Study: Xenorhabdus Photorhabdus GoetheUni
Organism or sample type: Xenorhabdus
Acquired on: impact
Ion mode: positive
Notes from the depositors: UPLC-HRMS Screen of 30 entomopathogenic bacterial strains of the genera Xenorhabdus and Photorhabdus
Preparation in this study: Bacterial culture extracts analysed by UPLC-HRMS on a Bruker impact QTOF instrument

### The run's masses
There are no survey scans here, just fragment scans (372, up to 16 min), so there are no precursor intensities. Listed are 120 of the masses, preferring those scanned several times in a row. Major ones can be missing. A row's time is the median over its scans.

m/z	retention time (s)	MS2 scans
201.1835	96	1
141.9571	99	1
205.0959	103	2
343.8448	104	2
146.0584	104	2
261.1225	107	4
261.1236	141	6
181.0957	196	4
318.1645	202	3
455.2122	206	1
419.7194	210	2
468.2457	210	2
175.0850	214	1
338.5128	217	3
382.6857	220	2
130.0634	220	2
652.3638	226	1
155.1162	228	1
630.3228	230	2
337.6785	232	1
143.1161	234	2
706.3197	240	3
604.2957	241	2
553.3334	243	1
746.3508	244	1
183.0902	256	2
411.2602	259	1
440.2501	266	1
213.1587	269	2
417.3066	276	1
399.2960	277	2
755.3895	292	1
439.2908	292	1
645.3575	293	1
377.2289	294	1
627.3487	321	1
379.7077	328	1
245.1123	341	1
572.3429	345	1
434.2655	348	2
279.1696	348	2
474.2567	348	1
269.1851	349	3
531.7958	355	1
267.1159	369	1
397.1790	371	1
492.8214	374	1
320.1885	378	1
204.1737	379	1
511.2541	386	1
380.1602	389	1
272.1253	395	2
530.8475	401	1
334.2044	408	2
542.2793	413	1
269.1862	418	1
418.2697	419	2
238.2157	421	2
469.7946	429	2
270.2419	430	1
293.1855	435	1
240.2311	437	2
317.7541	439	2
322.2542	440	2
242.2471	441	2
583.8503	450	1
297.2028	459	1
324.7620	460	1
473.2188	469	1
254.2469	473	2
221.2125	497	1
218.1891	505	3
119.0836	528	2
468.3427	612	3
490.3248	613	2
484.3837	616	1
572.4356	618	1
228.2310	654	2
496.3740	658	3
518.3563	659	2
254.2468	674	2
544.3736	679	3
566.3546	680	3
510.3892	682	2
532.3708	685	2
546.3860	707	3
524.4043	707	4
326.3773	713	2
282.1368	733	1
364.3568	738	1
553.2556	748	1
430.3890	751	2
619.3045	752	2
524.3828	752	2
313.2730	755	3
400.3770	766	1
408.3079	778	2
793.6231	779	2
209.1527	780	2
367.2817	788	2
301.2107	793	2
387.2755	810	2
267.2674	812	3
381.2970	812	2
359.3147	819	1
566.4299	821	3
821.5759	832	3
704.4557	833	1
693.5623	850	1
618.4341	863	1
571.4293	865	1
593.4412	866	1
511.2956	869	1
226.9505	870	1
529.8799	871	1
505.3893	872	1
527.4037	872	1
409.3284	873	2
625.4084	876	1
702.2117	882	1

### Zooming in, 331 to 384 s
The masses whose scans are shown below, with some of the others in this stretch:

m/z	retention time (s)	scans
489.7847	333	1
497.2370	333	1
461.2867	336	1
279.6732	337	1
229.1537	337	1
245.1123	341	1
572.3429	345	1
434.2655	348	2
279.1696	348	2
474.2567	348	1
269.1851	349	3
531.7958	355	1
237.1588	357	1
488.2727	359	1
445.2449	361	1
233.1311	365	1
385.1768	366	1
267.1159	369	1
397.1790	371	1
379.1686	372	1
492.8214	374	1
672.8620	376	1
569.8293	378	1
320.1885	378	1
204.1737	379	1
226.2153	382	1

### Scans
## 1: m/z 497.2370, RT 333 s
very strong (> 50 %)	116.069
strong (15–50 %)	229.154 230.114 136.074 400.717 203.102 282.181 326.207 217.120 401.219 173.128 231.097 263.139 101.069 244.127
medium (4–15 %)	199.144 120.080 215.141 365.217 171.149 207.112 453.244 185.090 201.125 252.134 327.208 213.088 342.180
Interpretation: Losses from the precursor: CO2 to 453.244, C12H20O10 to 173.128. Low-mass fragments fit 116.069 C5H10NO2+, 101.069 C4H9N2O+. No confident formula. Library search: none.

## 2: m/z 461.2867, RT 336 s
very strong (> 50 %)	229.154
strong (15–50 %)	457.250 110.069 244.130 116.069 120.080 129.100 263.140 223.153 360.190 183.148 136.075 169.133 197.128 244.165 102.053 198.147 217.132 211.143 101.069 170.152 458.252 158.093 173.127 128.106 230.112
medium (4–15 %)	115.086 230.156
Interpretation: Low-mass fragments fit 116.069 C5H10NO2+, 115.086 C5H11N2O+, 102.053 C4H8NO2+, 101.069 C4H9N2O+. No confident formula. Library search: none.

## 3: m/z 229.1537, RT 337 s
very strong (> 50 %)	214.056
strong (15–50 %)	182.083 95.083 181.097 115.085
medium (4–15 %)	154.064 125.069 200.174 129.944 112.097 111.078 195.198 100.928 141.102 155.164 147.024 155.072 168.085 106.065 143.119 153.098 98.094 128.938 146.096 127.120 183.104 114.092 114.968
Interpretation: Composition C11H21N2O3+; not identified further. This scan alone may not settle the call. Some main peaks are unassigned, so the spectrum may be mixed.

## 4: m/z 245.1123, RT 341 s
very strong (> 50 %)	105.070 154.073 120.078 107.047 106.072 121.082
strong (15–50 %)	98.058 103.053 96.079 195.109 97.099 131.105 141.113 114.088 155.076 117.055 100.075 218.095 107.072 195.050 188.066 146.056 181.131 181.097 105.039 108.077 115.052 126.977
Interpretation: Losses from the precursor: CH2O2 + H2O to 181.097. Low-mass fragments fit 97.099 C7H13+. Tentative formulas, best first: C10H17N2O5+, score 0.37. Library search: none.

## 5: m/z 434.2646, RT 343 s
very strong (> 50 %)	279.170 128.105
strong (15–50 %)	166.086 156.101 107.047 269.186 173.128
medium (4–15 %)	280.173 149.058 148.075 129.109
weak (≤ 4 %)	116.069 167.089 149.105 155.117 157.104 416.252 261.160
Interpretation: C23H36N3O5+; most likely C23H35N3O5 as [M+H]+. No structure assigned. Likely class: Carboxylic acids and derivatives.
Candidates for C23H35N3O5 [M+H]+, with the chance of each:
- CC(=O)NC(CC(C)C)C(=O)NC(CC(C)C)C(=O)NC(C=O)Cc1ccc(O)cc1 (in silico), p=0.13
- other, p=0.87
Fragment ions:
- 107.047: C7H7O+
- 128.105: C7H14NO+
- 148.075: C9H10NO+
- 149.058: C9H9O2+
- 156.101: C8H14NO2+
- 166.086: C9H12NO2+
- 173.128: C8H17N2O2+

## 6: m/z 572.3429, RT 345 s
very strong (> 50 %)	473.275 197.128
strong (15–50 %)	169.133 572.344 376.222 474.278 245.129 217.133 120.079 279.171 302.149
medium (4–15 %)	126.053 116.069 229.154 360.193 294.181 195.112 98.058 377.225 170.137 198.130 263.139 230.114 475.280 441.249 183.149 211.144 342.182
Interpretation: Tentatively CC(C)CC(NC(=O)C(Cc1ccccc1)NC(=O)C1CCCN1C(=O)C1CCCN1C(=O)C(N)C(C)C)C(=O)O or a related isomer (C30H45N5O6, [M+H]+). Likely class: Polypeptides.
Fragment ions:
- 98.058: C5H8NO+
- 116.069: C5H10NO2+
- 120.079: C8H10N+
- 126.053: C6H8NO2+
- 169.133: C9H17N2O+
- 183.149: C10H19N2O+
- 195.112: C10H15N2O2+
- 197.128: C10H17N2O2+
- 217.133: C13H17N2O+
- 342.182: C19H24N3O3+
- 473.275: C25H37N4O5+
- 572.344: C30H46N5O6+ (precursor)

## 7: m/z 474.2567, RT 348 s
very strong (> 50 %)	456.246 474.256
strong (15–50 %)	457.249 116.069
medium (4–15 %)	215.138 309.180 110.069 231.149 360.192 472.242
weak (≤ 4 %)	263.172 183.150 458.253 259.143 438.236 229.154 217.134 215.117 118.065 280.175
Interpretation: Tentative composition C20H36N5O8+. This spectrum alone may not be enough to confirm it.
Candidates for C20H35N5O8 [M+H]+, with the chance of each:
- CC(C)CC(NC(=O)C(CCC(=O)O)NC(=O)C(CC(N)=O)NC(=O)C(N)C(C)C)C(=O)O (in silico), p=0.07
- CCC(C)C(NC(=O)C(CCC(=O)O)NC(=O)C(CC(N)=O)NC(=O)C(N)C(C)C)C(=O)O (in silico), p=0.03
- other, p=0.90
Fragment ions:
- 110.069: C5H8N3+
- 116.069: C5H10NO2+
- 215.138: C10H19N2O3+
- 231.149: C14H19N2O+
- 309.180: C16H25N2O4+
- 360.192: C19H26N3O4+
- 456.246: C20H34N5O7+
- 474.256: C20H36N5O8+ (precursor)

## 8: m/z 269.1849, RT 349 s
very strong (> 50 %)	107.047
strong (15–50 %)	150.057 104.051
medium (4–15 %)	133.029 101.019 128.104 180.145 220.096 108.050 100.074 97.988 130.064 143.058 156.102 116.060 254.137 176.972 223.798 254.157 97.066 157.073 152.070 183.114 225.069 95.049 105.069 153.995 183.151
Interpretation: Low-mass fragments fit 156.102 C8H14NO2+, 97.066 C6H9O+. Tentative formulas, best first: C14H25N2O3+, score 0.14. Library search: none.

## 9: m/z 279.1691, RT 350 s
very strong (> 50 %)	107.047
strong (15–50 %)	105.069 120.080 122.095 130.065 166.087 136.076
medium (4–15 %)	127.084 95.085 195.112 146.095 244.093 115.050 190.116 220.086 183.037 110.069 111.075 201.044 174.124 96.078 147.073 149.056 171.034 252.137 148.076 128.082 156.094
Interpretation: Tentative formulas, best first: C15H23N2O3+, score 0.55. The first would be C15H22N2O3 as [M+H]+. If C15H23N2O3+: fragments: 195.112 C10H15N2O2+, 174.124 C12H16N+, 166.087 C9H12NO2+, 148.076 C9H10NO+, 146.095 C10H12N+, 136.076 C8H10NO+, 130.065 C9H8N+, 127.084 C6H11N2O+, 122.095 C8H12N+, 120.080 C8H10N+, 115.050 C4H7N2O2+, 107.047 C7H7O+, 105.069 C8H9+, 95.085 C7H11+. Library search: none.

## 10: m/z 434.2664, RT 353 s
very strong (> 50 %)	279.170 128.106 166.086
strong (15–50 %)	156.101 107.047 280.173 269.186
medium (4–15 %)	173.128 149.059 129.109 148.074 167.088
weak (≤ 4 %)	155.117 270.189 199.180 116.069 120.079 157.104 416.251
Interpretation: C23H36N3O5+; most likely C23H35N3O5 as [M+H]+. No structure assigned. Likely class: Carboxylic acids and derivatives.
Candidates for C23H35N3O5 [M+H]+, with the chance of each:
- CC(=O)NC(CC(C)C)C(=O)NC(CC(C)C)C(=O)NC(C=O)Cc1ccc(O)cc1 (in silico), p=0.13
- other, p=0.87
Fragment ions:
- 107.047: C7H7O+
- 128.106: C7H14NO+
- 148.074: C9H10NO+
- 149.059: C9H9O2+
- 156.101: C8H14NO2+
- 166.086: C9H12NO2+
- 173.128: C8H17N2O2+

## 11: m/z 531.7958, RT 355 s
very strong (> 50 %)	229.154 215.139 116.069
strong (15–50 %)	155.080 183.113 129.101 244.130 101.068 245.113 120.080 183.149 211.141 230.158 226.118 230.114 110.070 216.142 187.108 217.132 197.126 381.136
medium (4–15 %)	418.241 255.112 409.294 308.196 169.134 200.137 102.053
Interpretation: Low-mass fragments fit 120.080 C8H10N+, 116.069 C5H10NO2+, 102.053 C4H8NO2+, 101.068 C4H9N2O+. Commonly read as 120.080 (phenylalanine immonium), though other structures fit. No confident formula. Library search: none.

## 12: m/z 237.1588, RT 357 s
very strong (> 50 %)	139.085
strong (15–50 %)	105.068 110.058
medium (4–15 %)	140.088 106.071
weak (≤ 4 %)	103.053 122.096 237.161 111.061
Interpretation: C13H21N2O2+; most likely C13H20N2O2 as [M+H]+. No structure assigned.
Candidates for C13H20N2O2 [M+H]+, with the chance of each:
- Pyrrolizixenamide A, CCCCCC(=O)NC1=CC(=O)C2CCCN12, p=0.14
- CCC(CC)C(=O)N1CCc2c(C)noc2C1, p=0.05
- Cc1noc2c1CCN(C(=O)CC(C)(C)C)C2, p=0.04
- other, p=0.77
Fragment ions:
- 105.068: C8H9+
- 110.058: C6H8NO+
- 139.085: C7H11N2O+

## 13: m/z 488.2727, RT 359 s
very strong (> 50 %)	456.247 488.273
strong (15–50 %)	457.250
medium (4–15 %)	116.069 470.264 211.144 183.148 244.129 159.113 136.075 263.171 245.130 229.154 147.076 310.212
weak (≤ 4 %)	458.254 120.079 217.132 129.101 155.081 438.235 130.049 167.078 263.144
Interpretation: Losses from the precursor: CH4O to 456.247. Low-mass fragments fit 116.069 C5H10NO2+. Tentative formulas, best first: C26H38N3O6+, score 0.25. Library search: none.

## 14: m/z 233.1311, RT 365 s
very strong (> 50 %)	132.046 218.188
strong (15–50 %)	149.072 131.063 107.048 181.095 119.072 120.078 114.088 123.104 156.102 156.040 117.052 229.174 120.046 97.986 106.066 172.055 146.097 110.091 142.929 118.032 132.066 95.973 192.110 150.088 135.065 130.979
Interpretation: Tentative composition C10H21N2O2S+. This spectrum alone may not be enough to confirm it.
Fragment ions:
- 107.048: C7H7O+
- 118.032: C4H8NOS+
- 120.046: C4H10NOS+
- 120.078: C8H10N+
- 131.063: C5H11N2S+
- 132.046: C5H10NOS+
- 146.097: C7H16NS+
- 149.072: C5H13N2OS+
- 150.088: C9H12NO+
- 156.102: C8H14NO2+

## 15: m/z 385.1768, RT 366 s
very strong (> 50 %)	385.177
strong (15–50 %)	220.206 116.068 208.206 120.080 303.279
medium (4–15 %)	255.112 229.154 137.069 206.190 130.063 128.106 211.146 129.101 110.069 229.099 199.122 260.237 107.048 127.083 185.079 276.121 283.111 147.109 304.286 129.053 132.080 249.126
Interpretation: Low-mass fragments fit 132.080 C9H10N+, 120.080 C8H10N+, 116.068 C5H10NO2+. Commonly read as 120.080 (phenylalanine immonium), though other structures fit. Tentative formulas, best first: C21H26ClN4O+, score 0.14; C18H29N2O5S+, score 0.12. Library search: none.

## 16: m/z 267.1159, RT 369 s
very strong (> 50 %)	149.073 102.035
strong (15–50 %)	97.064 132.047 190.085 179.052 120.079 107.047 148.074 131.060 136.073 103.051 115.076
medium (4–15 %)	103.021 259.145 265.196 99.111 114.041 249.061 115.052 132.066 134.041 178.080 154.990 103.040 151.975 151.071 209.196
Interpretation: Tentative formulas, best first: C13H19N2O2S+, score 0.11. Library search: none.

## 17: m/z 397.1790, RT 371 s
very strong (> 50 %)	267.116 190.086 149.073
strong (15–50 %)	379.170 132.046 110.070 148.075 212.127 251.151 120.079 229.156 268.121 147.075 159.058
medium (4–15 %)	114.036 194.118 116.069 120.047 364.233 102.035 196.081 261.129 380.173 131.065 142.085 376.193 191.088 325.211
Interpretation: Tentative composition C19H29N2O5S+.
Candidates for C19H28N2O5S [M+H]+, with the chance of each:
- COCC(=O)NC1C(c2cccs2)N(C(=O)C2CCOCC2)CCC1(C)O, p=0.28
- CC(C)(CO)C(O)C(=O)NCCC(=O)NCCSC(=O)Cc1ccccc1 (in silico), p=0.03
- other, p=0.69
Fragment ions:
- 102.035: C4H8NS+
- 114.036: C5H8NS+
- 116.069: C5H10NO2+
- 120.047: C4H10NOS+
- 120.079: C8H10N+
- 132.046: C5H10NOS+
- 142.085: C7H12NO2+
- 147.075: C5H11N2O3+
- 148.075: C9H10NO+
- 149.073: C5H13N2OS+
- 159.058: C6H11N2OS+
- 194.118: C8H20NO2S+
- 212.127: C11H18NO3+
- 229.156: C16H21O+
- 251.151: C17H19N2+
- 261.129: C16H21OS+
- 325.211: C17H29N2O4+

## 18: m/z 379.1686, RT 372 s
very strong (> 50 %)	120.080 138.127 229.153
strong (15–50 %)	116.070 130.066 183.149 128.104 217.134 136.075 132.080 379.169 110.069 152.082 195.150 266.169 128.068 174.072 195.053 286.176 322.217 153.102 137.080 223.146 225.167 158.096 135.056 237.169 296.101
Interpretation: Low-mass fragments fit 138.127 C9H16N+, 116.070 C5H10NO2+. No confident formula. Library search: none.

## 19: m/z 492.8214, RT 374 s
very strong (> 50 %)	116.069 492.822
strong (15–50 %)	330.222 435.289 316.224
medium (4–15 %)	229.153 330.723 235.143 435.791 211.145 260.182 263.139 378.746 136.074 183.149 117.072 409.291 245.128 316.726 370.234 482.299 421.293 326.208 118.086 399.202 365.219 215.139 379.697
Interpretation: Low-mass fragments fit 118.086 C5H12NO2+, 116.069 C5H10NO2+. No confident formula. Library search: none.

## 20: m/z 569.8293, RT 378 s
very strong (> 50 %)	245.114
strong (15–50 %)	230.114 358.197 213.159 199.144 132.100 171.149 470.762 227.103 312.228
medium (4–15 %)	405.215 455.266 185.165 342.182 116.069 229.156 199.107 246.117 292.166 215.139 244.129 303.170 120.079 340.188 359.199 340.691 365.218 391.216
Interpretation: Low-mass fragments fit 171.149 C9H19N2O+, 116.069 C5H10NO2+. No confident formula. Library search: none.

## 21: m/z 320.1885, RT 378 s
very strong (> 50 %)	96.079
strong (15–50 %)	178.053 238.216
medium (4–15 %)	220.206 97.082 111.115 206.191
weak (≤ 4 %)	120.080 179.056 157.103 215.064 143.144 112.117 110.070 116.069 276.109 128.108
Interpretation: Tentative formulas, best first: C15H30NO4S+, score 0.55. The first would be C15H29NO4S as [M+H]+. If C15H30NO4S+: fragments: 238.216 C15H28NO+, 220.206 C15H26N+, 206.191 C14H24N+, 178.053 C6H12NO3S+, 111.115 C8H15+, 96.079 C6H10N+. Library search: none.

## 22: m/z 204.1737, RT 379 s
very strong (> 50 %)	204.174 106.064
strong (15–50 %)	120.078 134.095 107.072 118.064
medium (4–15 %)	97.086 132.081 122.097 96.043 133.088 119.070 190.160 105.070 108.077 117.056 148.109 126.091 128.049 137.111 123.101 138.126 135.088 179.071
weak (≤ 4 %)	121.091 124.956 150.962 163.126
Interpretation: Composition C14H22N+; not identified further.
Fragment ions:
- 105.070: C8H9+
- 106.064: C7H8N+
- 118.064: C8H8N+
- 120.078: C8H10N+
- 122.097: C8H12N+
- 132.081: C9H10N+
- 134.095: C9H12N+
- 138.126: C9H16N+
- 204.174: C14H22N+ (precursor)

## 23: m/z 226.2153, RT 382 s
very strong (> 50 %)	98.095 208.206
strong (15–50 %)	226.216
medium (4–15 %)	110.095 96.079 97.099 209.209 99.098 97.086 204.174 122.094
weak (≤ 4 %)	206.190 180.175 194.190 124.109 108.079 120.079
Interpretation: Composition C14H28NO+; not identified further.
Fragment ions:
- 96.079: C6H10N+
- 97.099: C7H13+
- 98.095: C6H12N+
- 110.095: C7H12N+
- 122.094: C8H12N+
- 208.206: C14H26N+
- 226.216: C14H28NO+ (precursor)

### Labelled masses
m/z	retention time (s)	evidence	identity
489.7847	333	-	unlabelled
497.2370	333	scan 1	unlabelled
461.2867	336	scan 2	unlabelled
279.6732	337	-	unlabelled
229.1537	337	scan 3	probably C11H21N2O3+ (the spectrum may be mixed)
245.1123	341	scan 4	unlabelled
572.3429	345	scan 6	tentatively CC(C)CC(NC(=O)C(Cc1ccccc1)NC(=O)C1CCCN1C(=O)C1CCCN1C(=O)C(N)C(C)C)C(=O)O or an isomer, C30H45N5O6 [M+H]+
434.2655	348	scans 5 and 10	probably C23H35N3O5 [M+H]+
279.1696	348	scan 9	unlabelled
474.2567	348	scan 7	tentatively C20H36N5O8+
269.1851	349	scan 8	unlabelled
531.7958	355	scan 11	unlabelled
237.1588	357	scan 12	probably C13H20N2O2 [M+H]+
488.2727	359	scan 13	unlabelled
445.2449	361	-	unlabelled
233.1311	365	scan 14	tentatively C10H21N2O2S+
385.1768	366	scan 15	unlabelled
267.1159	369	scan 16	unlabelled
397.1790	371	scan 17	tentatively C19H29N2O5S+
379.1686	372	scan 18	unlabelled
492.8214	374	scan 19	unlabelled
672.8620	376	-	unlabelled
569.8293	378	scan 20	unlabelled
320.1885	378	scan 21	unlabelled
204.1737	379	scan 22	C14H22N+
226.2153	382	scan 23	C14H28NO+